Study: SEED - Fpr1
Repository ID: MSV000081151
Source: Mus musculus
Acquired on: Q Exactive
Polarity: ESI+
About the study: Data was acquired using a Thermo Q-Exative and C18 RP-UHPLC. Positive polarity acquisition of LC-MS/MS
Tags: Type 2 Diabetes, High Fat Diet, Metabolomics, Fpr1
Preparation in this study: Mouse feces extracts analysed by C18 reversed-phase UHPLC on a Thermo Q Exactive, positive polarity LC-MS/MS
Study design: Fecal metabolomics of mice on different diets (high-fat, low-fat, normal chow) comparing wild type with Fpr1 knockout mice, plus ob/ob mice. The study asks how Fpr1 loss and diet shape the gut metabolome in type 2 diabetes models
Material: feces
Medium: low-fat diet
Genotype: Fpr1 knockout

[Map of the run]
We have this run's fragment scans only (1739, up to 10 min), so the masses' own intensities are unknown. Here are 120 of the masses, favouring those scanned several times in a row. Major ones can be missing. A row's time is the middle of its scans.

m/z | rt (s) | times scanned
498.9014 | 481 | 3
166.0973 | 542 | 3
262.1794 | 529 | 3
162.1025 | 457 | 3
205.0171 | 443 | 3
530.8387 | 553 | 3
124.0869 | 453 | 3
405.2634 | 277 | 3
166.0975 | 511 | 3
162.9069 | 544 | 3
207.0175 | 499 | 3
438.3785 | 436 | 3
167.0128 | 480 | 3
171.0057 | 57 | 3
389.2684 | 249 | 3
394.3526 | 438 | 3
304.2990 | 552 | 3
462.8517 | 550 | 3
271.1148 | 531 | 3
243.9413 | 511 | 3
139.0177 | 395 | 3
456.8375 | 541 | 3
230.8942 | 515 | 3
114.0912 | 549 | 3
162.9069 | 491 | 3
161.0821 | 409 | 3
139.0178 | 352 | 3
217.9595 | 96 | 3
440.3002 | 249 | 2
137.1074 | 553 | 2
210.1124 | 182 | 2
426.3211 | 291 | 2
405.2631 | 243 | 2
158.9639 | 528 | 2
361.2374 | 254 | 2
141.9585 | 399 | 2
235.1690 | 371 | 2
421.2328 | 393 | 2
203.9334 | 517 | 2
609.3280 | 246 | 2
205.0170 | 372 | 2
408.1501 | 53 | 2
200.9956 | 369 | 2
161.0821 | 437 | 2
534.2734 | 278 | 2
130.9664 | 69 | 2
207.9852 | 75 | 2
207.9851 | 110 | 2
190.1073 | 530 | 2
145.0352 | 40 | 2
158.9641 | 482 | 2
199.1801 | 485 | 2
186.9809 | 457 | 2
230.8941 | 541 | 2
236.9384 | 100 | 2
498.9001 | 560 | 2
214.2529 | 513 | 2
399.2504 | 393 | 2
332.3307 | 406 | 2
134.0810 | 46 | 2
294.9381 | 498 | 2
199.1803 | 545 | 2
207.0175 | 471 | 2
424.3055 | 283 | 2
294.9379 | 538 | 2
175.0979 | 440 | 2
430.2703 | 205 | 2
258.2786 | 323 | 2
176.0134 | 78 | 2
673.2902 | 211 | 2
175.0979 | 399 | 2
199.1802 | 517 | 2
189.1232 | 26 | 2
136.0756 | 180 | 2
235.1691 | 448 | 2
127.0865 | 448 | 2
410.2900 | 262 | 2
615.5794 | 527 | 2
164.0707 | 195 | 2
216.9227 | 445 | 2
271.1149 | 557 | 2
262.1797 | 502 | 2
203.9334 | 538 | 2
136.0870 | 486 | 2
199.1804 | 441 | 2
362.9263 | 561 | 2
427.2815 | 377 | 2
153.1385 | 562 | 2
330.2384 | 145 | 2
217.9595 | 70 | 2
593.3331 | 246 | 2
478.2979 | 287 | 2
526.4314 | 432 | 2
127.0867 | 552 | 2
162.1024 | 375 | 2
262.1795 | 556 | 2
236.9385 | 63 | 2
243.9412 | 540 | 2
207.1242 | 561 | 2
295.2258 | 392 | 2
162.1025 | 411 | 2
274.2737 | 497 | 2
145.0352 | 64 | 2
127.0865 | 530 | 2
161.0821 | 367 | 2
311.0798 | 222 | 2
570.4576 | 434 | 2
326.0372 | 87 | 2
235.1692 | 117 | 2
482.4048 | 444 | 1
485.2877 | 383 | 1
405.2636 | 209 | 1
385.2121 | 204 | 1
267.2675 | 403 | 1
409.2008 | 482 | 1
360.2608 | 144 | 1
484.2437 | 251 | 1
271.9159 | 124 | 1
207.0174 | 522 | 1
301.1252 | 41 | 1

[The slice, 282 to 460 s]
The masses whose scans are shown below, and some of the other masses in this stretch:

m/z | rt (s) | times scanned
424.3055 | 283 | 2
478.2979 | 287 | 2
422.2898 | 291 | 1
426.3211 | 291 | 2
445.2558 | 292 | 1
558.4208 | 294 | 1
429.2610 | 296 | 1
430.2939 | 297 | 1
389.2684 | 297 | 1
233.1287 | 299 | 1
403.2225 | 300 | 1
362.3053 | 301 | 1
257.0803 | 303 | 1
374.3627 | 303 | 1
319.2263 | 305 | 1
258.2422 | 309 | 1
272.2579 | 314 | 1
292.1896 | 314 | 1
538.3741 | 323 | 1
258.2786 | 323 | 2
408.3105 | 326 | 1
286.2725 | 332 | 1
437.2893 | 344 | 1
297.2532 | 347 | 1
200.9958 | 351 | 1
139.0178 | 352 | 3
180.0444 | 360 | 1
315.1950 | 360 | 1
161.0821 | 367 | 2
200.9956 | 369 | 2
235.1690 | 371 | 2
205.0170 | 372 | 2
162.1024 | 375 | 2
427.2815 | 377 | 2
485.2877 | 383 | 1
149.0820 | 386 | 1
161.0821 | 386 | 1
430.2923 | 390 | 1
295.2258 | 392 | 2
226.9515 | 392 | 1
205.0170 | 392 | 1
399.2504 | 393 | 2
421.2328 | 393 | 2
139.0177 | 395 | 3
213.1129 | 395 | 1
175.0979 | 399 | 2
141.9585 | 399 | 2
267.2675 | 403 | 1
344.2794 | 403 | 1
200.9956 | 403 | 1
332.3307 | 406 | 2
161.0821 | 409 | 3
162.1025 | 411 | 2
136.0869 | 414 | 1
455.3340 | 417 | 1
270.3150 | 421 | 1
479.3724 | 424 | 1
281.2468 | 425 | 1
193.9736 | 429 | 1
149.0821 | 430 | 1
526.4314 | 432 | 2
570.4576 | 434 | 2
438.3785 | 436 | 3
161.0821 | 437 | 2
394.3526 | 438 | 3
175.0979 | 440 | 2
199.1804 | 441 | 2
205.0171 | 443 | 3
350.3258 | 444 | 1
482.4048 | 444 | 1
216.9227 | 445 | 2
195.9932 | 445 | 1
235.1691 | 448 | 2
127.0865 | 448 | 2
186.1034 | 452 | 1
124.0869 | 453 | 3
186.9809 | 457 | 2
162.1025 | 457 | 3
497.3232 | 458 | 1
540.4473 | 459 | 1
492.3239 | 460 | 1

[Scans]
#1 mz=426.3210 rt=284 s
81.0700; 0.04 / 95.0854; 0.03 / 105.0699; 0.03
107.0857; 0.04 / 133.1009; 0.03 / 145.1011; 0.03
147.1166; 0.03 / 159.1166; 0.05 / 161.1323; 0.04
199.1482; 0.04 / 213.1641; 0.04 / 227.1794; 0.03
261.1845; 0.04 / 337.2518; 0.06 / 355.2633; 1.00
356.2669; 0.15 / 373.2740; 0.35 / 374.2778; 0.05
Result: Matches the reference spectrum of cholic acid. Formula C24H40O5, ion [M+NH4]+, structure CC(CCC(=O)O)C1CCC2C3C(O)CC4CC(O)CCC4(C)C3CC(O)C12C. (Lipids and lipid-like molecules / Steroids and steroid derivatives).
Fragment ions: 373.2740 = C24H37O3+ (loss of 2 H2O + NH3); 355.2633 = C24H35O2+; 337.2518 = C24H33O+; 227.1794 = C17H23+; 213.1641 = C16H21+; 199.1482 = C15H19+; 161.1323 = C12H17+; 159.1166 = C12H15+; 147.1166 = C11H15+; 145.1011 = C11H13+; 133.1009 = C10H13+; 107.0857 = C8H11+; 105.0699 = C8H9+; 95.0854 = C7H11+; 81.0700 = C6H9+

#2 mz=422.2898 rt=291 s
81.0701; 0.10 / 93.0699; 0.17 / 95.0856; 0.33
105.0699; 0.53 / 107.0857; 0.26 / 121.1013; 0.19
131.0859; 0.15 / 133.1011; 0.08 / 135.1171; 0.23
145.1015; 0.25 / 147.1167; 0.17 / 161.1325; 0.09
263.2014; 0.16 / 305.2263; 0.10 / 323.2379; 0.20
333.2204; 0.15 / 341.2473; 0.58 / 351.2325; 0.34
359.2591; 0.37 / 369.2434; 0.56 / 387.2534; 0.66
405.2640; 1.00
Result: Likely formula C24H36O5 ([M+NH4]+, ion C24H40NO5+). Likely class: Steroids and steroid derivatives.
Fragment ions: 405.2640 = C24H37O5+ (loss of NH3); 387.2534 = C24H35O4+ (loss of H2O + NH3); 369.2434 = C24H33O3+ (loss of 2 H2O + NH3); 359.2591 = C23H35O3+ (loss of CH5NO2); 351.2325 = C24H31O2+; 341.2473 = C23H33O2+; 333.2204 = C24H29O+; 323.2379 = C23H31O+; 305.2263 = C23H29+; 263.2014 = C17H27O2+ (loss of C7H13NO3); 161.1325 = C12H17+; 147.1167 = C11H15+; 145.1015 = C11H13+; 135.1171 = C10H15+; 133.1011 = C10H13+; 131.0859 = C10H11+; 121.1013 = C9H13+; 107.0857 = C8H11+; 105.0699 = C8H9+; 95.0856 = C7H11+; 93.0699 = C7H9+; 81.0701 = C6H9+

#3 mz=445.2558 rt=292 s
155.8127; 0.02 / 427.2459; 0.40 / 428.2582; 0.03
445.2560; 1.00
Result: Ion formula C24H38NaO6+; adduct and structure open.
Fragment ions: 445.2560 = C24H38NaO6+ precursor; 427.2459 = C24H36NaO5+ (loss of H2O)

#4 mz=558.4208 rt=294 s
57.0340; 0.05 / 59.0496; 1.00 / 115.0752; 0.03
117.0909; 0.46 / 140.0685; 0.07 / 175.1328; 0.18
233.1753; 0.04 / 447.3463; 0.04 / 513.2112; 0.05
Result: Best structure, with high confidence: PPG (9), CC(O)COC(C)COC(C)COC(C)COC(C)COC(C)COC(C)COC(C)COC(C)CO (C27H56O10, [M+NH4]+).
Fragment ions: 175.1328 = C9H19O3+; 117.0909 = C6H13O2+; 59.0496 = C3H7O+; 57.0340 = C3H5O+
Possible structures for C27H56O10 [M+NH4]+ (probability): PPG (9), CC(O)COC(C)COC(C)COC(C)COC(C)COC(C)COC(C)COC(C)COC(C)CO: 0.97; none of these: 0.03

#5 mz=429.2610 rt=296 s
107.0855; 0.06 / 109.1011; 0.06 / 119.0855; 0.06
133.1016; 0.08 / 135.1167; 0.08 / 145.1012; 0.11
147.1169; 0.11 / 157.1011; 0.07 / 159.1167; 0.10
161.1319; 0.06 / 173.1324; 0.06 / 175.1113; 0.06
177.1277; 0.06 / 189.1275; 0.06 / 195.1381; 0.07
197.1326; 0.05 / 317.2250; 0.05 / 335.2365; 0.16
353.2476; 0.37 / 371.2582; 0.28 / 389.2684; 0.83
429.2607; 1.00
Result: Tentatively CC(CCC(=O)O)C1CCC2C3C(=O)C(O)C4CC(O)CCC4(C)C3CCC12C or a related isomer (C24H38O5, [M+Na]+). Likely class: Steroids and steroid derivatives.
Fragment ions: 429.2607 = C24H38NaO5+ precursor; 389.2684 = C24H37O4+ (loss of HNaO); 371.2582 = C24H35O3+; 353.2476 = C24H33O2+; 335.2365 = C24H31O+; 197.1326 = C15H17+; 195.1381 = C12H19O2+; 189.1275 = C13H17O+; 177.1277 = C12H17O+; 175.1113 = C12H15O+; 173.1324 = C13H17+; 161.1319 = C12H17+; 159.1167 = C12H15+; 157.1011 = C12H13+; 147.1169 = C11H15+; 145.1012 = C11H13+; 135.1167 = C10H15+; 133.1016 = C10H13+; 119.0855 = C9H11+; 109.1011 = C8H13+; 107.0855 = C8H11+

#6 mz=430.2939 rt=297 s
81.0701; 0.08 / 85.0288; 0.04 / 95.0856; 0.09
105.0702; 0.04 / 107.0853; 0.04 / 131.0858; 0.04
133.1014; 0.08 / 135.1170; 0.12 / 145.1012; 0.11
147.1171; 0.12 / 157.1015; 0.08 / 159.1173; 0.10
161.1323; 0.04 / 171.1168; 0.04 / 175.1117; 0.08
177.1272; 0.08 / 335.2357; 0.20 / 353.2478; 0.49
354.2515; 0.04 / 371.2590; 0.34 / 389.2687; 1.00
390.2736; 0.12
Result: Formula candidates: C26H40NO4+ 0.69. If C26H40NO4+: fragment formulas: 389.2687 C24H37O4+, 371.2590 C24H35O3+, 353.2478 C24H33O2+, 335.2357 C24H31O+, 177.1272 C12H17O+, 175.1117 C12H15O+, 171.1168 C13H15+, 161.1323 C12H17+, 159.1173 C12H15+, 157.1015 C12H13+, 147.1171 C11H15+, 145.1012 C11H13+, 135.1170 C10H15+, 133.1014 C10H13+, 131.0858 C10H11+, 107.0853 C8H11+, 105.0702 C8H9+, 95.0856 C7H11+, 85.0288 C4H5O2+, 81.0701 C6H9+.

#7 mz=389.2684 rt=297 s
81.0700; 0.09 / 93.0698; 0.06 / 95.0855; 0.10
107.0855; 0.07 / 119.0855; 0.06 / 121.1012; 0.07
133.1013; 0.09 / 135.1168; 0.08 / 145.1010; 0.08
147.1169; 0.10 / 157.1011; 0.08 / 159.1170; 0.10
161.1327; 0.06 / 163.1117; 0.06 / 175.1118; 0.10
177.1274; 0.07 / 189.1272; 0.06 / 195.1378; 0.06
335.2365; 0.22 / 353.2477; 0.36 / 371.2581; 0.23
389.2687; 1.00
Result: Comes out with scan 5, and the two masses fit one molecule, C24H38O5, as [M+Na]+ there and [M+H-H2O]+ here. The ion is then C24H37O4+.
Fragment ions: 389.2687 = C24H37O4+ precursor; 371.2581 = C24H35O3+ (loss of H2O); 353.2477 = C24H33O2+ (loss of 2 H2O); 335.2365 = C24H31O+ (loss of 3 H2O); 195.1378 = C12H19O2+ (loss of C12H18O2); 189.1272 = C13H17O+; 177.1274 = C12H17O+; 175.1118 = C12H15O+; 163.1117 = C11H15O+; 161.1327 = C12H17+; 159.1170 = C12H15+; 157.1011 = C12H13+; 147.1169 = C11H15+; 145.1010 = C11H13+; 135.1168 = C10H15+; 133.1013 = C10H13+; 121.1012 = C9H13+; 119.0855 = C9H11+; 107.0855 = C8H11+; 95.0855 = C7H11+; 93.0698 = C7H9+; 81.0700 = C6H9+

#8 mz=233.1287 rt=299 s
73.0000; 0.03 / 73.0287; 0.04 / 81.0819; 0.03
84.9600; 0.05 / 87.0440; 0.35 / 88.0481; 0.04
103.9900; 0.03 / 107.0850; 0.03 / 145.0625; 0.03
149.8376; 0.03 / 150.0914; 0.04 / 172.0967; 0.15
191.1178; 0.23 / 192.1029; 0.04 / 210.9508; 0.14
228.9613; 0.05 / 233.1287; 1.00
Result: Best ion formula, uncertain: C13H17N2O2+. The call may need more than this one scan.
Fragment ions: 233.1287 = C13H17N2O2+ precursor; 191.1178 = C11H15N2O+ (loss of C2H2O); 150.0914 = C9H12NO+ (loss of C4H5NO); 107.0850 = C8H11+ (loss of C5H6N2O2); 87.0440 = C4H7O2+ (loss of C9H10N2); 73.0287 = C3H5O2+ (loss of C10H12N2)

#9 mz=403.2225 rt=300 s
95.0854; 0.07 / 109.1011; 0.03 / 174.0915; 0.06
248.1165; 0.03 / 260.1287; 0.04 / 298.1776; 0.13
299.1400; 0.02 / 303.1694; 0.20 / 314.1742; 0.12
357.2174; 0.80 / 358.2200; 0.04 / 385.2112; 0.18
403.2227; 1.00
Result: Likely formula C22H30N2O5 ([M+H]+, ion C22H31N2O5+).
Fragment ions: 403.2227 = C22H31N2O5+ precursor; 385.2112 = C22H29N2O4+ (loss of H2O); 357.2174 = C21H29N2O3+ (loss of CH2O2); 314.1742 = C19H24NO3+ (loss of C3H7NO2); 303.1694 = C17H23N2O3+ (loss of C5H8O2); 298.1776 = C16H26O5+•; 260.1287 = C15H18NO3+ (loss of C7H13NO2); 174.0915 = C11H12NO+; 109.1011 = C8H13+; 95.0854 = C7H11+

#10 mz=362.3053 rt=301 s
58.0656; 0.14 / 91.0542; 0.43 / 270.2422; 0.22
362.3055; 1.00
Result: Ion formula C23H40NO2+; adduct and structure open. Likely class: Benzene and substituted derivatives.
Fragment ions: 362.3055 = C23H40NO2+ precursor; 270.2422 = C16H32NO2+ (loss of C7H8); 91.0542 = C7H7+; 58.0656 = C3H8N+

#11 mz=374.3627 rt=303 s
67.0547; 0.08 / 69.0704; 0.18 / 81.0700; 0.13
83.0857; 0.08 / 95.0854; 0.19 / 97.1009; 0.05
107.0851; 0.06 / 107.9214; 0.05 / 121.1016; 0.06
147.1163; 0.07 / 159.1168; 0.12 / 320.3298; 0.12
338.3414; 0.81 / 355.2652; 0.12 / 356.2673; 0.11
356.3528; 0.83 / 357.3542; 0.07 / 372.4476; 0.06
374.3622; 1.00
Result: Likely formula C22H47NO3 ([M+H]+, ion C22H48NO3+).
Fragment ions: 374.3622 = C22H48NO3+ precursor; 356.3528 = C22H46NO2+ (loss of H2O); 338.3414 = C22H44NO+ (loss of 2 H2O); 320.3298 = C22H42N+ (loss of 3 H2O); 147.1163 = C11H15+; 121.1016 = C9H13+; 107.0851 = C8H11+; 97.1009 = C7H13+; 95.0854 = C7H11+; 83.0857 = C6H11+; 81.0700 = C6H9+; 69.0704 = C5H9+; 67.0547 = C5H7+

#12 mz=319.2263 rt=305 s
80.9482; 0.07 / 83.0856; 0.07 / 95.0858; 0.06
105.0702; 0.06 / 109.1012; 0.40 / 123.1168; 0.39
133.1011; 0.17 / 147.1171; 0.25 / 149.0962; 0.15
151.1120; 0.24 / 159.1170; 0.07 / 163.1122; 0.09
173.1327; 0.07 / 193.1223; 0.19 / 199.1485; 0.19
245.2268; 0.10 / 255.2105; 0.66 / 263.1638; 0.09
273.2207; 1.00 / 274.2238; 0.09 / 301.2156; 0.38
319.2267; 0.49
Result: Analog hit: 7-hydroxy-1,4a-dimethyl-9-oxo-7-propan-2-yl-2,3,4,4b,5,6,10,10a-octahydrophenanthrene-1-carboxylic acid | CC(C)C1(O)C=C2C(=O)CC3C(C)(C(=O)O)CCCC3(C)C2CC1 | [M+H-H2O]+ | delta +2.0157 | +H2. That gives C20H31O3+. Treat the relationship as a lead only.
Fragment ions: 319.2267 = C20H31O3+ precursor; 301.2156 = C20H29O2+ (loss of H2O); 273.2207 = C19H29O+ (loss of CH2O2); 263.1638 = C16H23O3+ (loss of C4H8); 255.2105 = C19H27+ (loss of CH2O2 + H2O); 245.2268 = C18H29+ (loss of C2H2O3); 199.1485 = C15H19+ (loss of C5H12O3); 173.1327 = C13H17+ (loss of C7H14O3); 163.1122 = C11H15O+ (loss of C9H16O2); 159.1170 = C12H15+ (loss of C8H16O3); 151.1120 = C10H15O+ (loss of C10H16O2); 149.0962 = C10H13O+ (loss of C10H18O2); 147.1171 = C11H15+ (loss of C9H16O3); 133.1011 = C10H13+ (loss of C10H18O3); 123.1168 = C9H15+ (loss of C11H16O3); 109.1012 = C8H13+; 95.0858 = C7H11+; 83.0856 = C6H11+

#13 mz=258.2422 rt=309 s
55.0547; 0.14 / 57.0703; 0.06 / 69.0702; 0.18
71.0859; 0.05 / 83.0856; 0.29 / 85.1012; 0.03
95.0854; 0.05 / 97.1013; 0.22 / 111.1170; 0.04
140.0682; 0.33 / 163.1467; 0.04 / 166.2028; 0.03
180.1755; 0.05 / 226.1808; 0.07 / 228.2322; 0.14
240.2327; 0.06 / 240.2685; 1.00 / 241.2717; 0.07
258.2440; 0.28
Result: Best ion formula, uncertain: C15H32NO2+.

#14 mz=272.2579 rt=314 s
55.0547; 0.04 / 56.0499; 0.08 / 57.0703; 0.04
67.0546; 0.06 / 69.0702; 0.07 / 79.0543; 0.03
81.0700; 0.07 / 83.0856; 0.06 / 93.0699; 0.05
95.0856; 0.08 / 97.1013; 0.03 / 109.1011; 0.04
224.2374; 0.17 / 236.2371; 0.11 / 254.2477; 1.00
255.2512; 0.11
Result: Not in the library, but it fragments like SPB 17:1;O2 offset by -14.0157 = -CH2. Ion C16H34NO2+, neutral C16H33NO2. Suggests one CH2 fewer (demethylated form or lower homolog). The scaffold is a hypothesis.
Fragment ions: 254.2477 = C16H32NO+ (loss of H2O); 236.2371 = C16H30N+ (loss of 2 H2O); 224.2374 = C15H30N+ (loss of CH4O2); 109.1011 = C8H13+; 97.1013 = C7H13+ (loss of C9H21NO2); 95.0856 = C7H11+; 93.0699 = C7H9+; 83.0856 = C6H11+ (loss of C10H23NO2); 81.0700 = C6H9+; 79.0543 = C6H7+; 69.0702 = C5H9+; 67.0546 = C5H7+; 57.0703 = C4H9+; 56.0499 = C3H6N+; 55.0547 = C4H7+

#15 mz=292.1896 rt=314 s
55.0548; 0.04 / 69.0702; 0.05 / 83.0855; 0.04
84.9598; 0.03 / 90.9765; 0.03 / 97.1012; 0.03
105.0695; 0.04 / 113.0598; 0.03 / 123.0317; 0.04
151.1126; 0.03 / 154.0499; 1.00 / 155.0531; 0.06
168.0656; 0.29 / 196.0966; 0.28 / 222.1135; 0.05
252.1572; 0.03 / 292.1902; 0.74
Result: Likely formula C17H25NO3 ([M+H]+, ion C17H26NO3+).
Fragment ions: 292.1902 = C17H26NO3+ precursor; 196.0966 = C10H14NO3+ (loss of C7H12); 168.0656 = C8H10NO3+ (loss of C9H16); 154.0499 = C7H8NO3+ (loss of C10H18); 83.0855 = C6H11+; 69.0702 = C5H9+
Possible structures (probability): Fusaricide, CCC1Oc2ccn(O)c(=O)c2C2C(C)CC(C)CC12C as [M+H]+: 0.35; Chromenopyridin A, COn1ccc2c(c1=O)C1C(C)CC(C)CC1(C)C(C)O2 as [M+H]+: 0.08; COn1ccc(O)c(C2C(C)CC(C)CC(C)(O)C2C)c1=O as [M+H-H2O]+: 0.04; none of these: 0.53

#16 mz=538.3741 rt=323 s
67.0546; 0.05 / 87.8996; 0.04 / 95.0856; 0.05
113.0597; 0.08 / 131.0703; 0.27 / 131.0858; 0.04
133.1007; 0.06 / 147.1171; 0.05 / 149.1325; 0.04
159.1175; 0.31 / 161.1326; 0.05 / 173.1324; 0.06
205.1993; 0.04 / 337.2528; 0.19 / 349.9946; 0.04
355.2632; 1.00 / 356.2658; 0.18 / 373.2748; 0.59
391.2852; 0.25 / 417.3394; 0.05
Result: Likely formula C30H48O7 ([M+NH4]+, ion C30H52NO7+). Likely class: Steroids and steroid derivatives.
Fragment ions: 391.2852 = C24H39O4+ (loss of C6H13NO3); 373.2748 = C24H37O3+ (loss of C6H15NO4); 173.1324 = C13H17+; 161.1326 = C12H17+; 159.1175 = C12H15+; 147.1171 = C11H15+; 133.1007 = C10H13+; 131.0858 = C10H11+; 131.0703 = C6H11O3+; 113.0597 = C6H9O2+; 95.0856 = C7H11+; 67.0546 = C5H7+

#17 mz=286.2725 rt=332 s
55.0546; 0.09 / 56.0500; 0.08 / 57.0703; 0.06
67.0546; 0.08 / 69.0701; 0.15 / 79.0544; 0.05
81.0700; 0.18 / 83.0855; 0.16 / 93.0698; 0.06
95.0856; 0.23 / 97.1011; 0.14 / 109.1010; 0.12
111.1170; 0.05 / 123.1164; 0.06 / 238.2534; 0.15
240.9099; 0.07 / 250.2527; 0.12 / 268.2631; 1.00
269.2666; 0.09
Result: Likely formula C17H35NO2 ([M+H]+, ion C17H36NO2+). Likely class: Organooxygen compounds.
Fragment ions: 268.2631 = C17H34NO+ (loss of H2O); 250.2527 = C17H32N+ (loss of 2 H2O); 238.2534 = C16H32N+ (loss of CH4O2); 123.1164 = C9H15+; 111.1170 = C8H15+ (loss of C9H21NO2); 109.1010 = C8H13+; 97.1011 = C7H13+ (loss of C10H23NO2); 95.0856 = C7H11+; 93.0698 = C7H9+; 83.0855 = C6H11+; 81.0700 = C6H9+; 79.0544 = C6H7+; 69.0701 = C5H9+; 67.0546 = C5H7+; 57.0703 = C4H9+; 56.0500 = C3H6N+; 55.0546 = C4H7+

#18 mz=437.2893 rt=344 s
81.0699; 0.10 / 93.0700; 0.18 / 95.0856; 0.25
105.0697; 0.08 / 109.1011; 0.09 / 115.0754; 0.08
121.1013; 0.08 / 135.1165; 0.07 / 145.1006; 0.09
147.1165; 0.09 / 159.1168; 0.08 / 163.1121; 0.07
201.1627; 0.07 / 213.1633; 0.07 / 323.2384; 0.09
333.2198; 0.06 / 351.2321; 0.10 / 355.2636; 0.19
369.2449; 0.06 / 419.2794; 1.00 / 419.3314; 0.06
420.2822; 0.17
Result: Likely formula C25H40O6 ([M+H]+, ion C25H41O6+).
Fragment ions: 419.2794 = C25H39O5+ (loss of H2O); 355.2636 = C24H35O2+; 351.2321 = C24H31O2+; 333.2198 = C24H29O+; 213.1633 = C16H21+; 163.1121 = C11H15O+; 159.1168 = C12H15+; 147.1165 = C11H15+; 145.1006 = C11H13+; 135.1165 = C10H15+; 121.1013 = C9H13+; 115.0754 = C6H11O2+; 109.1011 = C8H13+; 105.0697 = C8H9+; 95.0856 = C7H11+; 93.0700 = C7H9+; 81.0699 = C6H9+

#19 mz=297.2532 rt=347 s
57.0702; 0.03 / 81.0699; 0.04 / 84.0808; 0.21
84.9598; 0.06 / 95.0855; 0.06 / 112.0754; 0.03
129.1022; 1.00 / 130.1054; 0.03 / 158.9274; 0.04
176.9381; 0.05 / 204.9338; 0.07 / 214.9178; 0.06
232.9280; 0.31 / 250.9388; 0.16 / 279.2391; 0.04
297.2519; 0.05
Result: Ion formula C17H33N2O2+; adduct and structure open. Likely class: Carboxylic acids and derivatives.
Fragment ions: 297.2519 = C17H33N2O2+ precursor; 129.1022 = C6H13N2O+ (loss of C11H20O); 95.0855 = C7H11+; 84.0808 = C5H10N+
Possible structures (probability): Lys-C11:0, CCCCCCCCCCC(=O)NC(CCCCN)C(=O)O as [M+H-H2O]+ (in silico): 0.13; N-[(3S)-2-oxoazepan-3-yl]undecanamide, CCCCCCCCCCC(=O)NC1CCCCNC1=O as [M+H]+: 0.08; none of these: 0.79

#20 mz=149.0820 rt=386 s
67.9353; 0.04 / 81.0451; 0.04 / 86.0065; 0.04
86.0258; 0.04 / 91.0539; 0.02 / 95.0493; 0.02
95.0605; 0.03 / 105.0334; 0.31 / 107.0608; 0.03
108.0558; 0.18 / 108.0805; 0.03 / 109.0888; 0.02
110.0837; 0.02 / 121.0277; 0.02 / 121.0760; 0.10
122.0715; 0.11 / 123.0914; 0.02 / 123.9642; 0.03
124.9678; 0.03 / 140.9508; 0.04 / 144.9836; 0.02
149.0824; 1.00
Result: Ion formula C7H9N4+; adduct and structure open.

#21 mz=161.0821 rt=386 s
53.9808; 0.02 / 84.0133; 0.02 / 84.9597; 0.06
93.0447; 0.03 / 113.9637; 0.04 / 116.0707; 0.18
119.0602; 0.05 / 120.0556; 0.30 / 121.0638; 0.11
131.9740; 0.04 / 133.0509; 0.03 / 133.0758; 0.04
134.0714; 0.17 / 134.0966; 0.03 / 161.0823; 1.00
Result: Ion formula C8H9N4+; adduct and structure open.
Fragment ions: 161.0823 = C8H9N4+ precursor; 134.0714 = C7H8N3+ (loss of HCN); 133.0509 = C6H5N4+ (loss of C2H4); 121.0638 = C6H7N3+•; 120.0556 = C6H6N3+ (loss of C2H3N); 119.0602 = C7H7N2+ (loss of CH2N2); 93.0447 = C5H5N2+ (loss of C3H4N2)

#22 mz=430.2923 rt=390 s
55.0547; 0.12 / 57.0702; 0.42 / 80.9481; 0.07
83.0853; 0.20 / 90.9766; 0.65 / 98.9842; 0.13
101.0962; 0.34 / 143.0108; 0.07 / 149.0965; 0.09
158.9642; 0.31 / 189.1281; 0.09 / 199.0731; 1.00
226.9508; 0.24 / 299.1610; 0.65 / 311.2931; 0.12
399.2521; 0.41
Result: Best ion formula, uncertain: C19H45NO7P+.
Fragment ions: 399.2521 = C18H40O7P+ (loss of CH5N); 299.1610 = C12H28O6P+ (loss of C7H17NO); 199.0731 = C6H16O5P+; 189.1281 = C13H17O+; 149.0965 = C10H13O+; 143.0108 = C2H8O5P+; 101.0962 = C6H13O+; 98.9842 = H4O4P+; 83.0853 = C6H11+; 57.0702 = C4H9+; 55.0547 = C4H7+

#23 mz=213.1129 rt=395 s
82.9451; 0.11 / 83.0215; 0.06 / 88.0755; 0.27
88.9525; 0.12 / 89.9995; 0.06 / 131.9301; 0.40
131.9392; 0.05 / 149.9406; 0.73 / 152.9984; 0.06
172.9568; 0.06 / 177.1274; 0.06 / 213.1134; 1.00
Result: Reads as inorganic or metal-containing ion.

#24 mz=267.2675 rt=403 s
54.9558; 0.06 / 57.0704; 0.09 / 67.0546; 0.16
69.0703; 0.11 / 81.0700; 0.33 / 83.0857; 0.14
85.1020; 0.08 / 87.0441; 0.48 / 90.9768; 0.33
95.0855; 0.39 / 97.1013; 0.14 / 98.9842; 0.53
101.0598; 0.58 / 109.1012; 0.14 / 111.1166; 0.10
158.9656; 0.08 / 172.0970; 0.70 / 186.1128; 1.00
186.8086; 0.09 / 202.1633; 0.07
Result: Best ion formula, uncertain: C18H35O+. Much of the strong signal is not assigned to this ion.

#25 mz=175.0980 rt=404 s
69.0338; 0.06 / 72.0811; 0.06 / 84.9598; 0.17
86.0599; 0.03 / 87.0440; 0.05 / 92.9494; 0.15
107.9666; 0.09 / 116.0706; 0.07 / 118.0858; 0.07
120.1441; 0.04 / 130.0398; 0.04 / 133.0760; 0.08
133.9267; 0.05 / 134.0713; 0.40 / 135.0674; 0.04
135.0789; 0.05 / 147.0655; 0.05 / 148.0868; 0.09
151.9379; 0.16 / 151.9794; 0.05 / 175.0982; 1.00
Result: Best ion formula, uncertain: C9H11N4+. The call may need more than this one scan.

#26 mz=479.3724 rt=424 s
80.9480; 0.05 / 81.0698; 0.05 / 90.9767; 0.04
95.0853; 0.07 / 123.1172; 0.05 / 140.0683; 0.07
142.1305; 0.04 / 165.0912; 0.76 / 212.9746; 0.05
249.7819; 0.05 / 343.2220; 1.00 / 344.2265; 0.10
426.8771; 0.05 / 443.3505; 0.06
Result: Likely formula C29H50O5 ([M+H]+, ion C29H51O5+). Much of the strong signal is not assigned to this ion.

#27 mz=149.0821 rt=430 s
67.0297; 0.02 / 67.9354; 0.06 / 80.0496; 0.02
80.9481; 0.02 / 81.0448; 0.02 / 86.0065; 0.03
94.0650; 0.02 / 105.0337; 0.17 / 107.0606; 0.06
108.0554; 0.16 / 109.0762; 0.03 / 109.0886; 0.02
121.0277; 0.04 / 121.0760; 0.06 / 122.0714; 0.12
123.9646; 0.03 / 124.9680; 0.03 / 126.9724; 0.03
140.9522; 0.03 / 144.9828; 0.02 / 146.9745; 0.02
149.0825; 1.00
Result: Ion formula C7H9N4+; adduct and structure open.

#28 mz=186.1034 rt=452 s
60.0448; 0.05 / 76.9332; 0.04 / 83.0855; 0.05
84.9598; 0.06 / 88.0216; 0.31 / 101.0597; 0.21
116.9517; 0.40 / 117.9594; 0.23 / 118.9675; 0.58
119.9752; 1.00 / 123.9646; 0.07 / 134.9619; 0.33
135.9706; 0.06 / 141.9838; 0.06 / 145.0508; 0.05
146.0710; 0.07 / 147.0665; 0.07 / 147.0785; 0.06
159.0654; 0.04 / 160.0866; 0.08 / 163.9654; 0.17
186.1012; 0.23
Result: Small ions: 160.0866 C9H10N3+, 146.0710 C8H8N3+, 83.0855 C6H11+.

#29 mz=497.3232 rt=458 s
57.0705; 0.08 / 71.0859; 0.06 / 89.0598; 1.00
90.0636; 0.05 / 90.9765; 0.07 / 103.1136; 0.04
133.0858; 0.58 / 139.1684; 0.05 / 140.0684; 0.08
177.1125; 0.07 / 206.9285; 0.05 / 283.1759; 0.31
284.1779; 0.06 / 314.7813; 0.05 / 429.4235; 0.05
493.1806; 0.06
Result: Small ions: 133.0858 C6H13O3+, 89.0598 C4H9O2+, 71.0859 C5H11+, 57.0705 C4H9+.

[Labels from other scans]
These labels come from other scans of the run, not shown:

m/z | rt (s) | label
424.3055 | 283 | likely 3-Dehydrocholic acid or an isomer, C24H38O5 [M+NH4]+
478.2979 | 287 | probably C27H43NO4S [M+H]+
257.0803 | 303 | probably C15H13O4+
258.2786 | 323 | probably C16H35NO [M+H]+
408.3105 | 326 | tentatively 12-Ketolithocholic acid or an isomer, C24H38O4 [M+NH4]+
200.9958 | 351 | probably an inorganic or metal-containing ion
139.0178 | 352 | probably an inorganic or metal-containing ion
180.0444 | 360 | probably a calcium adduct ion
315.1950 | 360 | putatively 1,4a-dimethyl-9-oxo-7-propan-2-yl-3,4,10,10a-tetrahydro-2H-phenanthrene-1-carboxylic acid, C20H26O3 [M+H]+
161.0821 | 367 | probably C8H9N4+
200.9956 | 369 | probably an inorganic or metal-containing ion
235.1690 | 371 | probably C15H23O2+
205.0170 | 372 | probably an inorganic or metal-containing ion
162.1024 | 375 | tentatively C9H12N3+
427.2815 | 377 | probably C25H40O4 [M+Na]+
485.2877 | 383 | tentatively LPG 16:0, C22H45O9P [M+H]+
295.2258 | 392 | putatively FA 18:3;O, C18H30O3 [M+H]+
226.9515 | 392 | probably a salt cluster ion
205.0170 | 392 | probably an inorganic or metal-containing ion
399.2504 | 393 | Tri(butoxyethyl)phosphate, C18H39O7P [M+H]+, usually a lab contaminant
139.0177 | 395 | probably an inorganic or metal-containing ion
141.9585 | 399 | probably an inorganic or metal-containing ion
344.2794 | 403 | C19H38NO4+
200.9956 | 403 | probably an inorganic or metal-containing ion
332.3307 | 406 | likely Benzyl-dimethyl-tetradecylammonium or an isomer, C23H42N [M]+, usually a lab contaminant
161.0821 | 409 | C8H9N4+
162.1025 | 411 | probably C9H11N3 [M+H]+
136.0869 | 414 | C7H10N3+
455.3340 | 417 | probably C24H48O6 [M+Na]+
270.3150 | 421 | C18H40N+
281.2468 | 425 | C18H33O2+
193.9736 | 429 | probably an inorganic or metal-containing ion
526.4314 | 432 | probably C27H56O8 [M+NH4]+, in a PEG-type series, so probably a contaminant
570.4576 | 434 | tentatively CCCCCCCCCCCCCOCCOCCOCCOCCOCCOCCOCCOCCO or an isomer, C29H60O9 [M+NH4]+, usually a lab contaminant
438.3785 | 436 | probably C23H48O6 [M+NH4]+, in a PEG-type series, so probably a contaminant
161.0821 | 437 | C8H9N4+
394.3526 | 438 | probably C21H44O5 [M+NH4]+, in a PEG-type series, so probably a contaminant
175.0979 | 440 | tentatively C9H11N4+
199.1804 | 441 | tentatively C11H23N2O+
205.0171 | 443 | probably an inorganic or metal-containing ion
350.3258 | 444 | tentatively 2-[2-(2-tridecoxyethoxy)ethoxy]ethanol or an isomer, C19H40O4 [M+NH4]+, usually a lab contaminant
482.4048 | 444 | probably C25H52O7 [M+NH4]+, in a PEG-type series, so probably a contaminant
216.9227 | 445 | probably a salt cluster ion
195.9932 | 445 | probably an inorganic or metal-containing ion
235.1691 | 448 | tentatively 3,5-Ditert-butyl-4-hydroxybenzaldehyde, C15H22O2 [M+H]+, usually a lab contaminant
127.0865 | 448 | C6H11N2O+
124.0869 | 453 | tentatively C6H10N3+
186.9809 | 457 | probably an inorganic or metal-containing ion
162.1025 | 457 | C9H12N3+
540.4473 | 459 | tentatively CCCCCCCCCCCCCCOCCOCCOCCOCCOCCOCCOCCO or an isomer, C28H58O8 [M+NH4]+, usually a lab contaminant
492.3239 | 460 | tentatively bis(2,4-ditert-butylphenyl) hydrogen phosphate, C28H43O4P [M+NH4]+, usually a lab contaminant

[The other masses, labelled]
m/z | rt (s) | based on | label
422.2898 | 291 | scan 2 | probably C24H36O5 [M+NH4]+
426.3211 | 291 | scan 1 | putatively cholic acid, C24H40O5 [M+NH4]+
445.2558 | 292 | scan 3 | C24H38NaO6+
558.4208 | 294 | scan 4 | PPG (9), C27H56O10 [M+NH4]+, usually a lab contaminant
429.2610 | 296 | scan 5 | tentatively CC(CCC(=O)O)C1CCC2C3C(=O)C(O)C4CC(O)CCC4(C)C3CCC12C or an isomer, C24H38O5 [M+Na]+
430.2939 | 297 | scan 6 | unknown
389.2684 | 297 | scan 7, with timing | probably [M+H-H2O]+ of the molecule that gives 429.2610 (C24H38O5)
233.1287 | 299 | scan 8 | tentatively C13H17N2O2+
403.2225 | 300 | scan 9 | probably C22H30N2O5 [M+H]+
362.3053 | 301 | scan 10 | C23H40NO2+
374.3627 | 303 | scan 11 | probably C22H47NO3 [M+H]+
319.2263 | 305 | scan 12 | C20H31O3+
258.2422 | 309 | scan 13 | tentatively C15H32NO2+
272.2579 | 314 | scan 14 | C16H34NO2+
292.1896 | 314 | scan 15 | probably C17H25NO3 [M+H]+
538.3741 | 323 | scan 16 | probably C30H48O7 [M+NH4]+
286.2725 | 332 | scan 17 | probably C17H35NO2 [M+H]+
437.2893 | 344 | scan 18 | probably C25H40O6 [M+H]+
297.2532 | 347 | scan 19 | C17H33N2O2+
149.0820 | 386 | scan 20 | probably C7H9N4+
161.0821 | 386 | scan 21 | C8H9N4+
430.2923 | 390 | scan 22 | tentatively C19H45NO7P+
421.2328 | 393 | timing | probably [M+Na]+ of the molecule that gives 399.2504 (Tri(butoxyethyl)phosphate), usually a lab contaminant
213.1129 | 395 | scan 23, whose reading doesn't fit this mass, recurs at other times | unknown (perhaps background, or a peak's tail)
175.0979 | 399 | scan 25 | tentatively C9H11N4+
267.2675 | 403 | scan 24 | tentatively C18H35O+ (the spectrum may be mixed)
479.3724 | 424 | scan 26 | probably C29H50O5 [M+H]+ (the spectrum may be mixed)
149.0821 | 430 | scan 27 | probably C7H9N4+
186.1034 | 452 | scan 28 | unknown
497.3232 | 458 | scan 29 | unknown

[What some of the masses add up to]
- At 296 s, 2 masses probably come from one molecule, tentatively CC(CCC(=O)O)C1CCC2C3C(=O)C(O)C4CC(O)CCC4(C)C3CCC12C or an isomer (C24H38O5): 429.2610 [M+Na]+ and 389.2684 [M+H-H2O]+.
- At 393 s, 2 masses probably come from one molecule, Tri(butoxyethyl)phosphate (C18H39O7P), usually a lab contaminant: 399.2504 [M+H]+ and 421.2328 [M+Na]+.